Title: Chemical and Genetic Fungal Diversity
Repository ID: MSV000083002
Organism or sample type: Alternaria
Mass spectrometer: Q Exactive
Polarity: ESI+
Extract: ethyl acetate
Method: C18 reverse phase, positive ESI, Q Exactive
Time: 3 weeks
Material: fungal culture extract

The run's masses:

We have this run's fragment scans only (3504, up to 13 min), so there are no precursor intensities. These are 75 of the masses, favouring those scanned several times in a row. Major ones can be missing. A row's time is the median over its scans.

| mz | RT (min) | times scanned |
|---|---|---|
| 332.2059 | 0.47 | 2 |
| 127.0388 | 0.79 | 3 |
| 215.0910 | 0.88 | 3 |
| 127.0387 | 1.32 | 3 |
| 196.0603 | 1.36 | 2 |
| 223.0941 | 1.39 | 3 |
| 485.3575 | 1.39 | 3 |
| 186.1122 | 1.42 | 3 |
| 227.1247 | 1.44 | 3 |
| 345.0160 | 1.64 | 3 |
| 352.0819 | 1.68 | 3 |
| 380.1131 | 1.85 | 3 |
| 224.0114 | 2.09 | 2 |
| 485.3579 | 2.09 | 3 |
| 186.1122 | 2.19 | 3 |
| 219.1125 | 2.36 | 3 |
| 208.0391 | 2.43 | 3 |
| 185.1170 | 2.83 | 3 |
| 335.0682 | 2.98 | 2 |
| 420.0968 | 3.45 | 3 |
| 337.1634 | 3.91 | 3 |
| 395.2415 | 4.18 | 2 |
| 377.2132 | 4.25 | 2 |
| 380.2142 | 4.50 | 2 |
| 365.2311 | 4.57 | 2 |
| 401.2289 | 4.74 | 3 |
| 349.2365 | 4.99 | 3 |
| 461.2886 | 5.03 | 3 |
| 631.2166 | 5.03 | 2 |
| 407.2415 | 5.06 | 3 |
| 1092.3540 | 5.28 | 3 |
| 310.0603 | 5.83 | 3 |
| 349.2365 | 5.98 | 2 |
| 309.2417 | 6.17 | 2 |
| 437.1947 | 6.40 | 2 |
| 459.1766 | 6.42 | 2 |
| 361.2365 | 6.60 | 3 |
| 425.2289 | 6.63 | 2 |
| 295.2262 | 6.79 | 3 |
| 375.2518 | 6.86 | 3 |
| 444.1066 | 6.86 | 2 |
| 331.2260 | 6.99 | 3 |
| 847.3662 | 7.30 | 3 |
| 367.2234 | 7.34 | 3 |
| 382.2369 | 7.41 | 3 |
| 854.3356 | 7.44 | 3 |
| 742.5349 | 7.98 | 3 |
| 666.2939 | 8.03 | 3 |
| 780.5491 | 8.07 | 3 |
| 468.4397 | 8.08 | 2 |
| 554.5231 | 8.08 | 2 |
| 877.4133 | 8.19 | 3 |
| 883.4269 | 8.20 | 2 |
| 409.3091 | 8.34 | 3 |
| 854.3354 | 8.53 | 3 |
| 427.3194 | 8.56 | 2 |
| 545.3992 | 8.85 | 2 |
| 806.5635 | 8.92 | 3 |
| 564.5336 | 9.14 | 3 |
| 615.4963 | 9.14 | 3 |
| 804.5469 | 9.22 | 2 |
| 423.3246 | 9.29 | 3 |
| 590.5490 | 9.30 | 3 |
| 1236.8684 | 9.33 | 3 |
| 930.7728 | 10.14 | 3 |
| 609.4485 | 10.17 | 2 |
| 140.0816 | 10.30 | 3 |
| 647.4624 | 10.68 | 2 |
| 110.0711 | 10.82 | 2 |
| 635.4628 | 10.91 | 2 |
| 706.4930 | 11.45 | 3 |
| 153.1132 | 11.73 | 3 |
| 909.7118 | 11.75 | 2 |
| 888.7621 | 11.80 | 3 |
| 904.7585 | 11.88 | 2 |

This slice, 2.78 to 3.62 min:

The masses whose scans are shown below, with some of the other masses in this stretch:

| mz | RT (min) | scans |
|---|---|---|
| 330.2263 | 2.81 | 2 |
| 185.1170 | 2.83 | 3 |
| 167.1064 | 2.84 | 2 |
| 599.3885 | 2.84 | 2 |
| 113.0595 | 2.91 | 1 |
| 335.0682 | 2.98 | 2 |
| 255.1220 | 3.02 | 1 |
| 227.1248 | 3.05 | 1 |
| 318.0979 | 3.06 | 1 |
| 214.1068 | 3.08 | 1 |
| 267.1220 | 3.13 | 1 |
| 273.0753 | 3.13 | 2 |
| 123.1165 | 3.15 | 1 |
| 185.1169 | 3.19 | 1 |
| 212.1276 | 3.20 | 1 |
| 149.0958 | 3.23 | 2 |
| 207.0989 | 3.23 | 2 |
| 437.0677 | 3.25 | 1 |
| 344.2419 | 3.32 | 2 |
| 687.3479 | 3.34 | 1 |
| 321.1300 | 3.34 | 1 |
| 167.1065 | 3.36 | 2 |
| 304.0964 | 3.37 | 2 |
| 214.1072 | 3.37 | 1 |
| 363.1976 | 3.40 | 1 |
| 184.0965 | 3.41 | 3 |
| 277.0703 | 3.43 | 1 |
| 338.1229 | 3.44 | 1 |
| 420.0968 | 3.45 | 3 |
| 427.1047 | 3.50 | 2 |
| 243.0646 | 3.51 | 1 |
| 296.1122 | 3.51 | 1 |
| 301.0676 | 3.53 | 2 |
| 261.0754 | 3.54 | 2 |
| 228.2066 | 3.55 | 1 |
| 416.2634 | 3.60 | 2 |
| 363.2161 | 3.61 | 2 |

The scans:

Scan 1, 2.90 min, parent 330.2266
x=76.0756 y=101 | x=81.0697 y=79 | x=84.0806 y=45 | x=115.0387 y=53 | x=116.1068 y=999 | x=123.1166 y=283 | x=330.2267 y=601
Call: C17H32NO5+; most likely C17H31NO5 as [M+H]+. No structure assigned. Confidence 0.97.
Chance of each structure for C17H31NO5 [M+H]+: COCCN1C(C)(C)CC(OC(=O)CCCC(=O)O)CC1(C)C (in silico), p=9%; COCCN1C(C)(C)CC(OC(=O)CCC(=O)OC)CC1(C)C (in silico), p=6%; other, p=85%
Annotated peaks: 330.2267 = precursor; 123.1166 = C9H15+; 116.1068 = C6H14NO+; 115.0387 = C5H7O3+; 84.0806 = C5H10N+; 81.0697 = C6H9+; 76.0756 = C3H10NO+

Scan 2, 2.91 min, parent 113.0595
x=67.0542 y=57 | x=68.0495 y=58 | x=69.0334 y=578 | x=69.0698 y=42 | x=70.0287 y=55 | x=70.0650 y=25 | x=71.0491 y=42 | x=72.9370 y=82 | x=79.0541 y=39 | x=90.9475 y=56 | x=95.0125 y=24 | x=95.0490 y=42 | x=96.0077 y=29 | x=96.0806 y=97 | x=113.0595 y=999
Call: Composition C6H9O2+; not identified further. May be an in-source fragment. Confidence 1.00.
Annotated peaks: 113.0595 = precursor; 95.0490 = C6H7O+ (H2O lost); 71.0491 = C4H7O+ (C2H2O lost); 69.0698 = C5H9+ (CO2 lost); 69.0334 = C4H5O+ (C2H4O lost); 67.0542 = C5H7+ (CH2O2 lost)

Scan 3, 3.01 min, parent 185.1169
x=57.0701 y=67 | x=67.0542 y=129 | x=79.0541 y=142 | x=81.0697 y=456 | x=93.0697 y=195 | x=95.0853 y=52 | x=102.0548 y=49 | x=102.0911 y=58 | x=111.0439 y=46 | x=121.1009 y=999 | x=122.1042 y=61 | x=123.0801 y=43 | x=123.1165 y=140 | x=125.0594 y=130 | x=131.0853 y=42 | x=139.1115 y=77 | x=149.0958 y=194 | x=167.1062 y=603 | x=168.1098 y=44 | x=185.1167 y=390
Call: C10H17O3+; most likely C10H16O3 as [M+H]+. No structure assigned. Confidence 0.94.
Annotated peaks: 185.1167 = precursor; 167.1062 = C10H15O2+ (H2O lost); 149.0958 = C10H13O+ (2 H2O lost); 139.1115 = C9H15O+ (CH2O2 lost); 131.0853 = C10H11+ (3 H2O lost); 125.0594 = C7H9O2+ (C3H8O lost); 123.1165 = C9H15+ (CH2O3 lost); 123.0801 = C8H11O+ (C2H6O2 lost); 121.1009 = C9H13+ (CH2O2 + H2O lost); 111.0439 = C6H7O2+ (C4H10O lost); 95.0853 = C7H11+ (C3H6O3 lost); 93.0697 = C7H9+ (C3H8O3 lost); 81.0697 = C6H9+; 79.0541 = C6H7+; 67.0542 = C5H7+; 57.0701 = C4H9+

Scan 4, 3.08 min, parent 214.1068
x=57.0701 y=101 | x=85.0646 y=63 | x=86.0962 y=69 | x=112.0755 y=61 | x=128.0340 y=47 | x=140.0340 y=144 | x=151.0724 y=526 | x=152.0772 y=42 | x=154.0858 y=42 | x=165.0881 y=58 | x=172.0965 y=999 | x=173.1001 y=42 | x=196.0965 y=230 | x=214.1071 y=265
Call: C10H16NO4+; most likely C10H15NO4 as [M+H]+. No structure assigned. Confidence 0.94.
Annotated peaks: 214.1071 = precursor; 196.0965 = C10H14NO3+ (H2O lost); 172.0965 = C8H14NO3+ (C2H2O lost); 154.0858 = C8H12NO2+ (C2H4O2 lost); 140.0340 = C6H6NO3+ (C4H10O lost); 128.0340 = C5H6NO3+ (C5H10O lost); 112.0755 = C6H10NO+; 86.0962 = C5H12N+; 85.0646 = C5H9O+; 57.0701 = C4H9+

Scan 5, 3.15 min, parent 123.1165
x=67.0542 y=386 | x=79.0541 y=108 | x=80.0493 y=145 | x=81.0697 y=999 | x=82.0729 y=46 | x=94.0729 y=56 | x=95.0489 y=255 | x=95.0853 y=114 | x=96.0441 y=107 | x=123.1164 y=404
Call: Composition C9H15+; not identified further. Confidence 1.00.
Annotated peaks: 123.1164 = precursor; 95.0853 = C7H11+ (C2H4 lost); 81.0697 = C6H9+ (C3H6 lost); 79.0541 = C6H7+ (C3H8 lost); 67.0542 = C5H7+ (C4H8 lost)

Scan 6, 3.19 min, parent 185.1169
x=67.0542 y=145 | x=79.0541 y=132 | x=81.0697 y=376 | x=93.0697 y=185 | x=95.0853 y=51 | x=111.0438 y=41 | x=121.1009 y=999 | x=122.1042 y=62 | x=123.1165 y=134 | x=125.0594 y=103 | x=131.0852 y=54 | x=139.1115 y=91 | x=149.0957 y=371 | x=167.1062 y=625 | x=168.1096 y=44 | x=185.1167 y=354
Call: Composition C10H17O3+; not identified further. Confidence 1.00.
Annotated peaks: 185.1167 = precursor; 167.1062 = C10H15O2+ (H2O lost); 149.0957 = C10H13O+ (2 H2O lost); 139.1115 = C9H15O+ (CH2O2 lost); 131.0852 = C10H11+ (3 H2O lost); 125.0594 = C7H9O2+ (C3H8O lost); 123.1165 = C9H15+ (CH2O3 lost); 121.1009 = C9H13+ (CH2O2 + H2O lost); 111.0438 = C6H7O2+ (C4H10O lost); 95.0853 = C7H11+ (C3H6O3 lost); 93.0697 = C7H9+ (C3H8O3 lost); 81.0697 = C6H9+; 79.0541 = C6H7+; 67.0542 = C5H7+

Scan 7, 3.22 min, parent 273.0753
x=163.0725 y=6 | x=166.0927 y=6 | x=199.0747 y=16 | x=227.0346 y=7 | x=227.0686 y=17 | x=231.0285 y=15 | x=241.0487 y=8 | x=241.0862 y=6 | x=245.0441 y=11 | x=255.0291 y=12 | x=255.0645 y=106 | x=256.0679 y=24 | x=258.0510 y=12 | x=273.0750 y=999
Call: C15H13O5+; most likely C15H12O5 as [M+H]+. No structure assigned. Confidence 0.89.
Annotated peaks: 273.0750 = precursor; 258.0510 = C14H10O5+•; 255.0645 = C15H11O4+ (H2O lost); 245.0441 = C13H9O5+ (C2H4 lost); 241.0487 = C14H9O4+ (CH4O lost); 231.0285 = C12H7O5+ (C3H6 lost); 199.0747 = C13H11O2+ (C2H2O3 lost)

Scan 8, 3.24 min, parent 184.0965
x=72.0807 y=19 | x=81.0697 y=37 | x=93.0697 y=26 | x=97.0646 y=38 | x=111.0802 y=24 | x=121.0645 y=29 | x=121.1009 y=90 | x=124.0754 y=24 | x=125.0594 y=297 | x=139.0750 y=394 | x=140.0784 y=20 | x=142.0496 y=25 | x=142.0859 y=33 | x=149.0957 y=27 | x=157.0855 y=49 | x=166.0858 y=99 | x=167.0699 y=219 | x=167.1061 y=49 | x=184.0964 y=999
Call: C9H14NO3+; most likely C9H13NO3 as [M+H]+. No structure assigned. Confidence 0.92.
Chance of each structure for C9H13NO3 [M+H]+: 3-Aipta, CC(=O)C1=C(O)C(C(C)C)NC1=O, p=15%; other, p=85%
Annotated peaks: 184.0964 = precursor; 167.0699 = C9H11O3+ (NH3 lost); 166.0858 = C9H12NO2+ (H2O lost); 157.0855 = C8H13O3+ (HCN lost); 142.0859 = C7H12NO2+ (C2H2O lost); 142.0496 = C6H8NO3+ (C3H6 lost); 139.0750 = C8H11O2+ (CH3NO lost); 125.0594 = C7H9O2+ (C2H5NO lost); 124.0754 = C7H10NO+ (C2H4O2 lost); 121.0645 = C8H9O+ (CH5NO2 lost); 111.0802 = C7H11O+ (C2H3NO2 lost); 97.0646 = C6H9O+ (C3H5NO2 lost); 93.0697 = C7H9+ (C2H5NO3 lost); 81.0697 = C6H9+; 72.0807 = C4H10N+

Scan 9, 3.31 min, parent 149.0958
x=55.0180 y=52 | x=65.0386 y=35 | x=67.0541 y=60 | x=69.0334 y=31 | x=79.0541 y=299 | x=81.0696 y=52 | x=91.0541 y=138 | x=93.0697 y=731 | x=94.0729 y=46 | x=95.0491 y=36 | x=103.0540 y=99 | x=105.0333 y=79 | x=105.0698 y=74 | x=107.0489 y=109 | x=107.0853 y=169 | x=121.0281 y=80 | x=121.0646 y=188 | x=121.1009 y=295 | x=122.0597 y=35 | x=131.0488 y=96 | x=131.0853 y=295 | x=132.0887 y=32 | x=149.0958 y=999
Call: Composition C10H13O+; not identified further. Confidence 1.00.
Annotated peaks: 149.0958 = precursor; 131.0853 = C10H11+ (H2O lost); 121.1009 = C9H13+ (CO lost); 121.0646 = C8H9O+ (C2H4 lost); 107.0853 = C8H11+ (C2H2O lost); 107.0489 = C7H7O+ (C3H6 lost); 105.0698 = C8H9+ (C2H4O lost); 105.0333 = C7H5O+ (C3H8 lost); 103.0540 = C8H7+ (C2H6O lost); 95.0491 = C6H7O+ (C4H6 lost); 93.0697 = C7H9+ (C3H4O lost); 91.0541 = C7H7+ (C3H6O lost); 81.0696 = C6H9+ (C4H4O lost); 79.0541 = C6H7+ (C4H6O lost); 69.0334 = C4H5O+ (C6H8 lost); 67.0541 = C5H7+ (C5H6O lost); 65.0386 = C5H5+ (C5H8O lost); 55.0180 = C3H3O+ (C7H10 lost)

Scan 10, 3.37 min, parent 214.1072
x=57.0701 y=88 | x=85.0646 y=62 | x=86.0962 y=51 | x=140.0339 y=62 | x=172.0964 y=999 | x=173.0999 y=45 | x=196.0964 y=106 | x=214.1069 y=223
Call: C10H16NO4+; most likely C10H15NO4 as [M+H]+. No structure assigned. Confidence 0.71.
Annotated peaks: 214.1069 = precursor; 196.0964 = C10H14NO3+ (H2O lost); 172.0964 = C8H14NO3+ (C2H2O lost); 140.0339 = C6H6NO3+ (C4H10O lost); 86.0962 = C5H12N+; 85.0646 = C5H9O+; 57.0701 = C4H9+

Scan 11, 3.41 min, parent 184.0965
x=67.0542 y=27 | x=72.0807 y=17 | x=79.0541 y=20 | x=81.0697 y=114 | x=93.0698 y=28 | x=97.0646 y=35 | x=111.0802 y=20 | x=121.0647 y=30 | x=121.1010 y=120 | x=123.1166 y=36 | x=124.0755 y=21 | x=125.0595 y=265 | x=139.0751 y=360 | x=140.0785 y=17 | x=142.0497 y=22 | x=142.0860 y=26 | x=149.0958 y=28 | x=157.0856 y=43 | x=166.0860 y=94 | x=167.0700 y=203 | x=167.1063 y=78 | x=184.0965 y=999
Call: Composition C9H14NO3+; not identified further. Confidence 1.00.
Annotated peaks: 184.0965 = precursor; 167.0700 = C9H11O3+ (NH3 lost); 166.0860 = C9H12NO2+ (H2O lost); 157.0856 = C8H13O3+ (HCN lost); 142.0860 = C7H12NO2+ (C2H2O lost); 142.0497 = C6H8NO3+ (C3H6 lost); 139.0751 = C8H11O2+ (CH3NO lost); 125.0595 = C7H9O2+ (C2H5NO lost); 124.0755 = C7H10NO+ (C2H4O2 lost); 121.0647 = C8H9O+ (CH5NO2 lost); 111.0802 = C7H11O+ (C2H3NO2 lost); 97.0646 = C6H9O+ (C3H5NO2 lost); 93.0698 = C7H9+ (C2H5NO3 lost); 81.0697 = C6H9+; 79.0541 = C6H7+; 72.0807 = C4H10N+; 67.0542 = C5H7+

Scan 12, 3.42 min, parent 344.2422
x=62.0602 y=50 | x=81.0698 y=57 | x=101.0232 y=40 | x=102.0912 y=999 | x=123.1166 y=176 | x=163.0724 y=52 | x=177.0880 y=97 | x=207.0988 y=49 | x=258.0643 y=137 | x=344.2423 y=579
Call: C18H34NO5+; most likely C18H33NO5 as [M+H]+. No structure assigned. Confidence 0.94.
Chance of each structure for C18H33NO5 [M+H]+: CCCOC(=O)CCC(=O)OC1CC(C)(C)N(CCO)C(C)(C)C1 (in silico), p=7%; CC(C)OC(=O)CCC(=O)OC1CC(C)(C)N(CCO)C(C)(C)C1 (in silico), p=4%; other, p=89%
Annotated peaks: 344.2423 = precursor; 123.1166 = C9H15+; 102.0912 = C5H12NO+; 101.0232 = C4H5O3+; 81.0698 = C6H9+; 62.0602 = C2H8NO+

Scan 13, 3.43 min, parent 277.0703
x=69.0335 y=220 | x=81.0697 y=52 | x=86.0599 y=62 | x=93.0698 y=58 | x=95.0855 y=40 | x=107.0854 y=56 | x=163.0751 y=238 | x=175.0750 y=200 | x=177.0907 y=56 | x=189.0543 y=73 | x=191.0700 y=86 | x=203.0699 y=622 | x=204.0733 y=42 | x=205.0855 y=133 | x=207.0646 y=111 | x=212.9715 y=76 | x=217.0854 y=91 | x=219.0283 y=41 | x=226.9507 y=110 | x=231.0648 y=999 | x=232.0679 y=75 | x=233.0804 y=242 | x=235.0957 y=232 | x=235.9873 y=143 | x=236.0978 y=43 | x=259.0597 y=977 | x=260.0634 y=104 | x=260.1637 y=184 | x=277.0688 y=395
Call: C14H13O6+; most likely C14H12O6 as [M+H]+. No structure assigned. Confidence 0.84.
Annotated peaks: 277.0688 = precursor; 259.0597 = C14H11O5+ (H2O lost); 233.0804 = C13H13O4+ (CO2 lost); 231.0648 = C13H11O4+ (CH2O2 lost); 219.0283 = C11H7O5+ (C3H6O lost); 207.0646 = C11H11O4+ (C3H2O2 lost); 205.0855 = C12H13O3+ (C2O3 lost); 203.0699 = C12H11O3+ (C2H2O3 lost); 191.0700 = C11H11O3+ (C3H2O3 lost); 189.0543 = C11H9O3+ (C3H4O3 lost); 177.0907 = C11H13O2+ (C3O4 lost); 175.0750 = C11H11O2+; 163.0751 = C10H11O2+; 93.0698 = C7H9+; 81.0697 = C6H9+; 69.0335 = C4H5O+

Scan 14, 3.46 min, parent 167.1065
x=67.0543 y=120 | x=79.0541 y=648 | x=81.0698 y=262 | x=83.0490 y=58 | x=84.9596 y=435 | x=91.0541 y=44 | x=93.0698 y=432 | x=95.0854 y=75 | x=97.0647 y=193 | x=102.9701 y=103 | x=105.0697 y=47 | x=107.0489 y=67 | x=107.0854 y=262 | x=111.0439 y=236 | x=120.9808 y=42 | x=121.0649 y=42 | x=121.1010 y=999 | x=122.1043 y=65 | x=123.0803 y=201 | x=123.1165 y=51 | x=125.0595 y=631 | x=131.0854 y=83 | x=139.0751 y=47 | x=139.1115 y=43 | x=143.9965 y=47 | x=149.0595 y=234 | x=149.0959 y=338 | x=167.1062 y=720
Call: Composition C10H15O2+; not identified further. Confidence 1.00.
Annotated peaks: 167.1062 = precursor; 149.0959 = C10H13O+ (H2O lost); 139.1115 = C9H15O+ (CO lost); 139.0751 = C8H11O2+ (C2H4 lost); 131.0854 = C10H11+ (2 H2O lost); 125.0595 = C7H9O2+ (C3H6 lost); 123.1165 = C9H15+ (CO2 lost); 123.0803 = C8H11O+ (C2H4O lost); 121.1010 = C9H13+ (CH2O2 lost); 121.0649 = C8H9O+ (C2H6O lost); 111.0439 = C6H7O2+ (C4H8 lost); 107.0854 = C8H11+ (C2H4O2 lost); 107.0489 = C7H7O+ (C3H8O lost); 105.0697 = C8H9+ (C2H6O2 lost); 97.0647 = C6H9O+ (C4H6O lost); 95.0854 = C7H11+ (C3H4O2 lost); 93.0698 = C7H9+ (C3H6O2 lost); 91.0541 = C7H7+ (C3H8O2 lost); 83.0490 = C5H7O+ (C5H8O lost); 81.0698 = C6H9+ (C4H6O2 lost); 79.0541 = C6H7+ (C4H8O2 lost); 67.0543 = C5H7+

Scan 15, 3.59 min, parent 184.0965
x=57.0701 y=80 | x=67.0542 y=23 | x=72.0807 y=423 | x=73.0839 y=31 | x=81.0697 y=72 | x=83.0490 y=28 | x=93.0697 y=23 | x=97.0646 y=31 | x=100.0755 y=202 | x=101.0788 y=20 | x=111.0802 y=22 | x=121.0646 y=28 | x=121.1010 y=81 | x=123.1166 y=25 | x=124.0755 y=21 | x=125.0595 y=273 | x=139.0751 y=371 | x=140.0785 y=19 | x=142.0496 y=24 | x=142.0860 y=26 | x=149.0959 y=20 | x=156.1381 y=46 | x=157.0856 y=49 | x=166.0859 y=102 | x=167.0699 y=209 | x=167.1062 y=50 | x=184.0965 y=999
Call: Composition C9H14NO3+; not identified further. Confidence 1.00.
Annotated peaks: 184.0965 = precursor; 167.0699 = C9H11O3+ (NH3 lost); 166.0859 = C9H12NO2+ (H2O lost); 157.0856 = C8H13O3+ (HCN lost); 142.0860 = C7H12NO2+ (C2H2O lost); 142.0496 = C6H8NO3+ (C3H6 lost); 139.0751 = C8H11O2+ (CH3NO lost); 125.0595 = C7H9O2+ (C2H5NO lost); 124.0755 = C7H10NO+ (C2H4O2 lost); 121.0646 = C8H9O+ (CH5NO2 lost); 111.0802 = C7H11O+ (C2H3NO2 lost); 100.0755 = C5H10NO+ (C4H4O2 lost); 97.0646 = C6H9O+ (C3H5NO2 lost); 93.0697 = C7H9+ (C2H5NO3 lost); 83.0490 = C5H7O+; 81.0697 = C6H9+; 72.0807 = C4H10N+; 67.0542 = C5H7+; 57.0701 = C4H9+

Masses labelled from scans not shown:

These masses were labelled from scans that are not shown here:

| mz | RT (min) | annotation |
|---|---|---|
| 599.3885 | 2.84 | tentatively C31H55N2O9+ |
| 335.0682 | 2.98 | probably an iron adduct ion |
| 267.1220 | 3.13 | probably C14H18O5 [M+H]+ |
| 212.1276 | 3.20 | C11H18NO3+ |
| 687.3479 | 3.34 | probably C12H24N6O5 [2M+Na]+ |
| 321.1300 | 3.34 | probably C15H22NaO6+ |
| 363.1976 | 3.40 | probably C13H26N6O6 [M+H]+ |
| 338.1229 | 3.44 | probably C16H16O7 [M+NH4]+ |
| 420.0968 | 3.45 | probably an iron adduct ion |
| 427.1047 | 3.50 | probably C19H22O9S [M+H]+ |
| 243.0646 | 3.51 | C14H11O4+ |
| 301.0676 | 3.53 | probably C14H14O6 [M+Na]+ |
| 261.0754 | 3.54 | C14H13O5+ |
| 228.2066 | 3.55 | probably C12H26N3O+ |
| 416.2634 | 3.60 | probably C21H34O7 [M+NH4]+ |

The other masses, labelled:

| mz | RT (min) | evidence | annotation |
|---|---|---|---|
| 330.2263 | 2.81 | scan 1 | probably C17H31NO5 [M+H]+ |
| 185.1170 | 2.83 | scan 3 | probably C10H16O3 [M+H]+ |
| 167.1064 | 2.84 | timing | probably [M+H-H2O]+ of the molecule that gives 185.1170 (C10H16O3) |
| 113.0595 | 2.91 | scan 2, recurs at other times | C6H9O2+ (perhaps background, or a peak's tail) |
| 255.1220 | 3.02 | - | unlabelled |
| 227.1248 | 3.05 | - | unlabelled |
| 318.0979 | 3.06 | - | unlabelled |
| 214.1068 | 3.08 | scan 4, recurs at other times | probably C10H15NO4 [M+H]+ (perhaps background, or a peak's tail) |
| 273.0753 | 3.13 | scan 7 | probably C15H12O5 [M+H]+ |
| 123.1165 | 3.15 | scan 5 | C9H15+ |
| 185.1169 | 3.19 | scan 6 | C10H17O3+ |
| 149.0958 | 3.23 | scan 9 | C10H13O+ |
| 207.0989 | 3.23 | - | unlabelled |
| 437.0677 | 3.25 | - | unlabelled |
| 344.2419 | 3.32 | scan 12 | probably C18H33NO5 [M+H]+ |
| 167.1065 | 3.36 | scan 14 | C10H15O2+ |
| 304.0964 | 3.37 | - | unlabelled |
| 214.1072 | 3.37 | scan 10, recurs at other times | probably C10H15NO4 [M+H]+ (perhaps background, or a peak's tail) |
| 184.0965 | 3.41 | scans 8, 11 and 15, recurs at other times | probably C9H13NO3 [M+H]+ (perhaps background, or a peak's tail) |
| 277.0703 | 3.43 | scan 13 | probably C14H12O6 [M+H]+ |
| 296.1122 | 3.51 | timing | probably [M+NH4]+ of the molecule that gives 301.0676 (C14H14O6) |
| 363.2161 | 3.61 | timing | probably [M+H-2H2O]+ of the molecule that gives 416.2634 (C21H34O7) |

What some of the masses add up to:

- At 2.83 min, 2 masses probably come from one molecule, C10H16O3: 185.1170 [M+H]+ and 167.1064 [M+H-H2O]+.
- At 3.53 min, 2 masses probably come from one molecule, C14H14O6: 301.0676 [M+Na]+ and 296.1122 [M+NH4]+.
- At 3.60 min, 2 masses probably come from one molecule, C21H34O7: 416.2634 [M+NH4]+ and 363.2161 [M+H-2H2O]+.